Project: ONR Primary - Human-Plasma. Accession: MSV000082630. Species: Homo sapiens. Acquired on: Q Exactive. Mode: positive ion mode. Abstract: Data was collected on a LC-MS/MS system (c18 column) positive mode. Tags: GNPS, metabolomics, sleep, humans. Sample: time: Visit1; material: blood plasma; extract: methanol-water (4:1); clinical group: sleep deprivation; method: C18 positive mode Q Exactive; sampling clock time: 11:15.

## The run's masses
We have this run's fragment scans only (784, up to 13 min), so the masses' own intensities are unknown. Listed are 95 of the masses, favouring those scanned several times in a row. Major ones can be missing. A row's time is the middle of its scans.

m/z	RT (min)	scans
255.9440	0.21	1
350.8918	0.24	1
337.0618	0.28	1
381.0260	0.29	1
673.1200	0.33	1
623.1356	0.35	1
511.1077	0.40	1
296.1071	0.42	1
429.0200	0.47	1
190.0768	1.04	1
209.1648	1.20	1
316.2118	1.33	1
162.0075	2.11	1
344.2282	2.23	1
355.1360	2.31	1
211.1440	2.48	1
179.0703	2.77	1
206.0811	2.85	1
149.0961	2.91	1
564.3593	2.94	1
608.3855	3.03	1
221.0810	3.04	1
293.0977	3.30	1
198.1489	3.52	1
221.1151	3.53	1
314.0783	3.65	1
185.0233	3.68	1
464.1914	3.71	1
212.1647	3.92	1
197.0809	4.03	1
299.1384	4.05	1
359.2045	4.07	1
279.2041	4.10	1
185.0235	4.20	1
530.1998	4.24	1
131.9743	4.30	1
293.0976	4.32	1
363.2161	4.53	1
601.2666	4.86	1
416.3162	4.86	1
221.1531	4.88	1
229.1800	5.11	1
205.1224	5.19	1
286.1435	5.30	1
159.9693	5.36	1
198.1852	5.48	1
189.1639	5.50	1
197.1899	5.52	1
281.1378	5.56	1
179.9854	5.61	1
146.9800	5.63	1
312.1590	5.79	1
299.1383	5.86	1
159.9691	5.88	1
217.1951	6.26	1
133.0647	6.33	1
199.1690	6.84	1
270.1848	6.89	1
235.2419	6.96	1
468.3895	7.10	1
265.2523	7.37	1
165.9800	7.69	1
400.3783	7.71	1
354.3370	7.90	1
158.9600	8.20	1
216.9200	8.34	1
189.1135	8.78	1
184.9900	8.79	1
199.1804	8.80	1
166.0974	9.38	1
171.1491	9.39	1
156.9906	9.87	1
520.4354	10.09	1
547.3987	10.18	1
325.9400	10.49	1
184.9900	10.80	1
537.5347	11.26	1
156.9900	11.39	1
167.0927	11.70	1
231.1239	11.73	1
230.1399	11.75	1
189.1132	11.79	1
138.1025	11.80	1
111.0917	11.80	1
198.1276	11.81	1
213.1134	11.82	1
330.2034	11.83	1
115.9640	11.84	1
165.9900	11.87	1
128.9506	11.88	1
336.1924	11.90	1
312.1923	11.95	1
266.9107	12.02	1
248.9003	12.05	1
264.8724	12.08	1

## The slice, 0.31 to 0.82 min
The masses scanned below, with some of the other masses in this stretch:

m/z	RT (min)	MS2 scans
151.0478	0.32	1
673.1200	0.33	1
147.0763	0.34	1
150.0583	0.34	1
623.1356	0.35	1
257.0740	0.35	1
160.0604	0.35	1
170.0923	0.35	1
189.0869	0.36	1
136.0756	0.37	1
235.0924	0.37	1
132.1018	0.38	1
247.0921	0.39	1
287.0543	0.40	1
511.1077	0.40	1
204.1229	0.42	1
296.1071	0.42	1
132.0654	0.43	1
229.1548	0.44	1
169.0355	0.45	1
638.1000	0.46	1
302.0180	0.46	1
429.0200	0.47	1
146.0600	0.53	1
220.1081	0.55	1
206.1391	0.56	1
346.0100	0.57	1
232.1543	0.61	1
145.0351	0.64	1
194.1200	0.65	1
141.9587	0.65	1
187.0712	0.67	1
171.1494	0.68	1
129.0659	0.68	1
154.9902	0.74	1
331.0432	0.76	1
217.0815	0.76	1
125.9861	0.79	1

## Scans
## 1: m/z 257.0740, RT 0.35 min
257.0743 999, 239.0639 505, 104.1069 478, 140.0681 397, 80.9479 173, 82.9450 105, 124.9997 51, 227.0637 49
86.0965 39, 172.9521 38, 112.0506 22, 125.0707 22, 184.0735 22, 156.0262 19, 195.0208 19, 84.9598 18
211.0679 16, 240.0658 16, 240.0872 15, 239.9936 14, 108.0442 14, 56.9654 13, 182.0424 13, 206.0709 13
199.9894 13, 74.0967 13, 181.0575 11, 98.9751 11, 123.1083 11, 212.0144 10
Tentative composition C8H14N2NaO6+. Estimated probability 0.53.
Peaks: 257.0743: C8H14N2NaO6+ (precursor); 239.0639: C8H12N2NaO5+; 227.0637: C7H12N2NaO5+; 140.0681: C5H11NNaO2+; 125.0707: C6H9N2O+; 104.1069: C5H14NO+; 86.0965: C5H12N+
Ranked candidates for C8H14N2O6 [M+Na]+: Ethylenediaminetriacetic acid, O=C(O)CNCCN(CC(=O)O)CC(=O)O, p=0.43; other, p=0.57

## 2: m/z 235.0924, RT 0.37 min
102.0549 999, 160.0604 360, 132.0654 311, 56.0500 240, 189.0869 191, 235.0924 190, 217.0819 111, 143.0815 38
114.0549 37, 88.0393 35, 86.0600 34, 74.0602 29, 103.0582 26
Likely Ethylenediaminetriacetic acid, O=C(O)CNCCN(CC(=O)O)CC(=O)O (C8H14N2O6, [M+H]+). Estimated probability 0.71.
Peaks: 235.0924: C8H15N2O6+ (precursor); 217.0819: C8H13N2O5+; 189.0869: C7H13N2O4+; 160.0604: C6H10NO4+ (piece *CCN(CC(=O)O)CC(=O)O); 132.0654: C5H10NO3+; 102.0549: C4H8NO2+ (piece *CCNCC(=O)O); 56.0500: C3H6N+
Ranked candidates for C8H14N2O6 [M+H]+: Ethylenediaminetriacetic acid, O=C(O)CNCCN(CC(=O)O)CC(=O)O, p=0.71; other, p=0.29

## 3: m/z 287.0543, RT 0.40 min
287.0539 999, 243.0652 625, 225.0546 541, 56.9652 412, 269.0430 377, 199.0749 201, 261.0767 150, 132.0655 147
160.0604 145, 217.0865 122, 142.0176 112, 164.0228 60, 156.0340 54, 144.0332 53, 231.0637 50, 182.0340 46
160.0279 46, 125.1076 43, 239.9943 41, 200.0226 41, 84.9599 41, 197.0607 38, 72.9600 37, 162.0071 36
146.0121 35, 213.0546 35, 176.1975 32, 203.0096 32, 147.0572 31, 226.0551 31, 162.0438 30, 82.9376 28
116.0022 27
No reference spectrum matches. Formula: undetermined. Neutral losses: H2O to 269.0430, CO2 to 243.0652. By mass alone: 160.0604 C6H10NO4+, 132.0655 C5H10NO3+.

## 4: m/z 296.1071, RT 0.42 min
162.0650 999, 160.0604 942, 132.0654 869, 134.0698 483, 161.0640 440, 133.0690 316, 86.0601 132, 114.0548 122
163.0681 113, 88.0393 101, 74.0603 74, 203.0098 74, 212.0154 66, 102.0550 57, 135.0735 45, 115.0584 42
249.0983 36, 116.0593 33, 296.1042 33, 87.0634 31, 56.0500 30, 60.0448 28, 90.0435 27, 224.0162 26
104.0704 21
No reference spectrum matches. Formula: undetermined. By mass alone: 160.0604 C6H10NO4+, 132.0654 C5H10NO3+, 114.0548 C5H8NO2+, 102.0550 C4H8NO2+, 88.0393 C3H6NO2+, 86.0601 C4H8NO+, 74.0603 C3H8NO+.

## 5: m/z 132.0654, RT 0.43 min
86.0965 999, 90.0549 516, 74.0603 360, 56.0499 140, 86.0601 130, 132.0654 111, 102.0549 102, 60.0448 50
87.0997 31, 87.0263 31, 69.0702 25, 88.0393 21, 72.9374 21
Composition C5H10NO3+; not identified further. Estimated probability 1.00. Class: Carboxylic acids and derivatives. Possibly formed in the source.
Peaks: 132.0654: C5H10NO3+ (precursor); 102.0549: C4H8NO2+; 90.0549: C3H8NO2+; 86.0601: C4H8NO+; 74.0603: C3H8NO+; 60.0448: C2H6NO+; 56.0499: C3H6N+

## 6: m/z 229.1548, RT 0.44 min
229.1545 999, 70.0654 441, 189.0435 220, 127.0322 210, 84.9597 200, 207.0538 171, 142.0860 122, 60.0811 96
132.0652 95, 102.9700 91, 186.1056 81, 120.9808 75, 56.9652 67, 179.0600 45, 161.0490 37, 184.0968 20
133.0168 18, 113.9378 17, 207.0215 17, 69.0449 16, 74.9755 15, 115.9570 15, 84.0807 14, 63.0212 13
Composition C11H21N2O3+; not identified further. A better scan would help confirm this.

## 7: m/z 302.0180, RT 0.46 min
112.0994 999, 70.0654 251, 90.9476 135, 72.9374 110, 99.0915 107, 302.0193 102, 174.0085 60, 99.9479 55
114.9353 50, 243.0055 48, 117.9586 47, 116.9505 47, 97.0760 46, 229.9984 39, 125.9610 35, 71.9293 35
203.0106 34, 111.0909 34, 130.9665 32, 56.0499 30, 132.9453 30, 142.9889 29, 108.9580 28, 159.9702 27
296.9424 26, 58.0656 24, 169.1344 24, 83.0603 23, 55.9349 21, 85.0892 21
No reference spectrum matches. Formula candidates: C11H13ClN3OS2+, score 0.25. By mass alone: 99.0915 C5H11N2+, 70.0654 C4H8N+. Possible markers: 70.0654 (proline immonium).

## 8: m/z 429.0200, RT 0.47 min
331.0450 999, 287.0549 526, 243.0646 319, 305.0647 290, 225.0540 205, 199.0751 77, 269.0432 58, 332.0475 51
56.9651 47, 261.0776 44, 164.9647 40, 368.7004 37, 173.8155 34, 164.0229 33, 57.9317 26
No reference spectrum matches. Formula candidates: C10H15N4O11P2+, score 0.32.

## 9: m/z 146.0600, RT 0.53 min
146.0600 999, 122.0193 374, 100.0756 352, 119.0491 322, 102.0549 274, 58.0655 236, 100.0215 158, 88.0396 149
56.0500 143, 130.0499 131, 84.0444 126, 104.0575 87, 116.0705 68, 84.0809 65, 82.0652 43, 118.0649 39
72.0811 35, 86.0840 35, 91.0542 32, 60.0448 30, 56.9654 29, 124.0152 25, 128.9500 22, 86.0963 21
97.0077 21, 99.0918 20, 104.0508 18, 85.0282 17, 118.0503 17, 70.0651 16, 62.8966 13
Tentative composition C9H8NO+.

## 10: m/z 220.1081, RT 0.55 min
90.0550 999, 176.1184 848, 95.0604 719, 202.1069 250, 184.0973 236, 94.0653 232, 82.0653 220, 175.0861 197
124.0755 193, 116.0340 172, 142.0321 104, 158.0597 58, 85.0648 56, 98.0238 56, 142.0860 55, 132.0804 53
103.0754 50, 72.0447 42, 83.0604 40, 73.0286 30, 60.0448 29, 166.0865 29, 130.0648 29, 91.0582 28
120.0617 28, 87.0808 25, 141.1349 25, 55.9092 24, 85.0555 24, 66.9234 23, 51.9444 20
Ion C11H14N3O2+, likely [M+H]+ of C11H13N3O2; structure open. Estimated probability 0.80.
Peaks: 176.1184: C10H14N3+; 175.0861: C10H11N2O+; 158.0597: C10H8NO+; 142.0860: C7H12NO2+; 132.0804: C9H10N+; 124.0755: C7H10NO+; 103.0754: C5H11O2+; 98.0238: C4H4NO2+; 95.0604: C5H7N2+; 94.0653: C6H8N+; 90.0550: C3H8NO2+; 85.0648: C5H9O+; 82.0653: C5H8N+; 72.0447: C3H6NO+

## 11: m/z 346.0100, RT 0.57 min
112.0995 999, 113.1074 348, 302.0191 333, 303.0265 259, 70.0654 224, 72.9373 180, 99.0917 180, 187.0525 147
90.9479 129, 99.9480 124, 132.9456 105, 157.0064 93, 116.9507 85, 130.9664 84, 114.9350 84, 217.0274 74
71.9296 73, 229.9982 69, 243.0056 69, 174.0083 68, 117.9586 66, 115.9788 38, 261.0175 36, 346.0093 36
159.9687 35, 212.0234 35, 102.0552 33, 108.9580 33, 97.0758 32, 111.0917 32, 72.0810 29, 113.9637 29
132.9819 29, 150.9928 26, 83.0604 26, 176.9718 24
Likely iron adduct ion: FeC10H14N2O8+. Estimated probability 0.61.

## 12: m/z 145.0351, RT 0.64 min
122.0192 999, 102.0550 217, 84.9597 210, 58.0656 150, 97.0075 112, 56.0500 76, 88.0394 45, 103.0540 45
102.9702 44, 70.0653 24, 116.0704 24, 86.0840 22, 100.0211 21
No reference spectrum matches. Formula: undetermined.

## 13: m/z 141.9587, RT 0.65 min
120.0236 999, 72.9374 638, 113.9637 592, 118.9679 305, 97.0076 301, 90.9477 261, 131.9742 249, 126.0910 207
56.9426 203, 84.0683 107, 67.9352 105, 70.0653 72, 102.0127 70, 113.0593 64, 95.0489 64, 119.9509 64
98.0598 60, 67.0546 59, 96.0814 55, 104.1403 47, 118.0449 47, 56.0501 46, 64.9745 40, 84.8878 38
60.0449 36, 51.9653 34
Likely inorganic or metal-containing ion. Estimated probability 0.80.

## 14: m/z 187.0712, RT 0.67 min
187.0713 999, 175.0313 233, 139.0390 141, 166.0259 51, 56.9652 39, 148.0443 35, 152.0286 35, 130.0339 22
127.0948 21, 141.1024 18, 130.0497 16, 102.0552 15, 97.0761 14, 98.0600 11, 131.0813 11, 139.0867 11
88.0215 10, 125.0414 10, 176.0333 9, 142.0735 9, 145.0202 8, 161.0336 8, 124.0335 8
Composition C7H11N2O4+; not identified further. Another ion of the same compound would help confirm this.

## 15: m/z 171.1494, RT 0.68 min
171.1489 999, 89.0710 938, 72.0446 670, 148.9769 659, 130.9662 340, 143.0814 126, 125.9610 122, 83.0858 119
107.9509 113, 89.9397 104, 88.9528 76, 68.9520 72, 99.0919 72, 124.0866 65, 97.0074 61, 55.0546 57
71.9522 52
[M+H]+ of C9H18N2O; best candidate, uncertain: 3-Cyclohexyl-1,1-dimethylurea, CN(C)C(=O)NC1CCCCC1. Estimated probability 0.59.
Peaks: 171.1489: C9H19N2O+ (precursor); 99.0919: C5H11N2+; 89.0710: C3H9N2O+; 83.0858: C6H11+; 72.0446: C3H6NO+; 55.0546: C4H7+
Ranked candidates for C9H18N2O [M+H]+: 3-Cyclohexyl-1,1-dimethylurea, CN(C)C(=O)NC1CCCCC1, p=0.59; other, p=0.41

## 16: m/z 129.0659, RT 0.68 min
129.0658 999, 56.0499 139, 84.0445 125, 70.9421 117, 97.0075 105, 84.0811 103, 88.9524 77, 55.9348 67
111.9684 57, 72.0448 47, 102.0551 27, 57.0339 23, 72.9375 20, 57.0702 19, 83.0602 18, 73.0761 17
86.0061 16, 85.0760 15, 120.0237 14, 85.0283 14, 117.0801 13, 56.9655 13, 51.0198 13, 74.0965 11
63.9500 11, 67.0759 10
Composition C5H9N2O2+; not identified further.

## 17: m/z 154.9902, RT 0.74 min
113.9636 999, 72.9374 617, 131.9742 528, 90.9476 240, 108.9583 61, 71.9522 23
Likely inorganic or metal-containing ion. Estimated probability 0.80.

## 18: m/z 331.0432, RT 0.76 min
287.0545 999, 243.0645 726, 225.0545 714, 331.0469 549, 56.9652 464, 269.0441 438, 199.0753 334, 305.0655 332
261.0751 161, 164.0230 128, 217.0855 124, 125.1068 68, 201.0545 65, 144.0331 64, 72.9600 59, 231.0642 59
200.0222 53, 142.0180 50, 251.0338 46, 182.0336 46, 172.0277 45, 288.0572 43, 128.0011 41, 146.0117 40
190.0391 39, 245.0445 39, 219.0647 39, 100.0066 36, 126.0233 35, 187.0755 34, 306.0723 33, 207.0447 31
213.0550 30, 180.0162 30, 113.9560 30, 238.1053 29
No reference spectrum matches. Formula: undetermined. Neutral losses: CO2 to 287.0545. By mass alone: 125.1068 C7H13N2+.

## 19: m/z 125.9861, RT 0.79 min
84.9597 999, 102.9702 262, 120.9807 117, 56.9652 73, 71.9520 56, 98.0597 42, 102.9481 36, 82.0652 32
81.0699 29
Likely calcium adduct ion: CaC3H4NO2+. Estimated probability 0.65.

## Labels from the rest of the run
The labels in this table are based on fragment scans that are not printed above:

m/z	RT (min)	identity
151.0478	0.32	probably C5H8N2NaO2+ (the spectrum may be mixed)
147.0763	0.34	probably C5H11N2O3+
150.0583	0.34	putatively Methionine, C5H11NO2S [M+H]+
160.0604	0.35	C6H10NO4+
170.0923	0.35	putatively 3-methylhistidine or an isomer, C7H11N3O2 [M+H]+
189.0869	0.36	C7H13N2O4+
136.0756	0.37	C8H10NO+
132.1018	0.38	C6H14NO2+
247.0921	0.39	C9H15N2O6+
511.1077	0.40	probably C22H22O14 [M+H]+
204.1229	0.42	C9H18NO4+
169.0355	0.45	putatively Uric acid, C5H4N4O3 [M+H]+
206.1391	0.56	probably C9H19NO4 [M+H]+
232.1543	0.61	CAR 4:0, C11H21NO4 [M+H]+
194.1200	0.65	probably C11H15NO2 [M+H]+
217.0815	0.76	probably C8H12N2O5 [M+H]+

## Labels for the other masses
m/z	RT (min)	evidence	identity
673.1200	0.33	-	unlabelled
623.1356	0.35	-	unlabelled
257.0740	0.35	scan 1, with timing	probably [M+Na]+ of the molecule that gives 235.0924 (likely Ethylenediaminetriacetic acid)
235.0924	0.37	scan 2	likely Ethylenediaminetriacetic acid, C8H14N2O6 [M+H]+
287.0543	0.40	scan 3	unlabelled
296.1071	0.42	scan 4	unlabelled
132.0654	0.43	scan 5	C5H10NO3+
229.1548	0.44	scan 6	probably C11H21N2O3+
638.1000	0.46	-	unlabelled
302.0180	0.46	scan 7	unlabelled
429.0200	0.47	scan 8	unlabelled
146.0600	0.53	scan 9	tentatively C9H8NO+
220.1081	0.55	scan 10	probably C11H13N3O2 [M+H]+
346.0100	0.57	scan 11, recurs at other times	probably an iron adduct ion (perhaps background, or a peak's tail)
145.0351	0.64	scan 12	unlabelled
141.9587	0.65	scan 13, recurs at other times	probably an inorganic or metal-containing ion (perhaps background, or a peak's tail)
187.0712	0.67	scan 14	probably C7H11N2O4+
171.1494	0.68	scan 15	tentatively 3-Cyclohexyl-1,1-dimethylurea, C9H18N2O [M+H]+
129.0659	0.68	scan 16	probably C5H9N2O2+
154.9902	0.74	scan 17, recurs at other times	probably an inorganic or metal-containing ion (perhaps background, or a peak's tail)
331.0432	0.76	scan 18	unlabelled
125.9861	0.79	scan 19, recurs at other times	probably a calcium adduct ion (perhaps background, or a peak's tail)

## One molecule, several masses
- At 0.37 min, 2 masses probably come from one molecule, likely Ethylenediaminetriacetic acid (C8H14N2O6): 235.0924 [M+H]+ and 257.0740 [M+Na]+.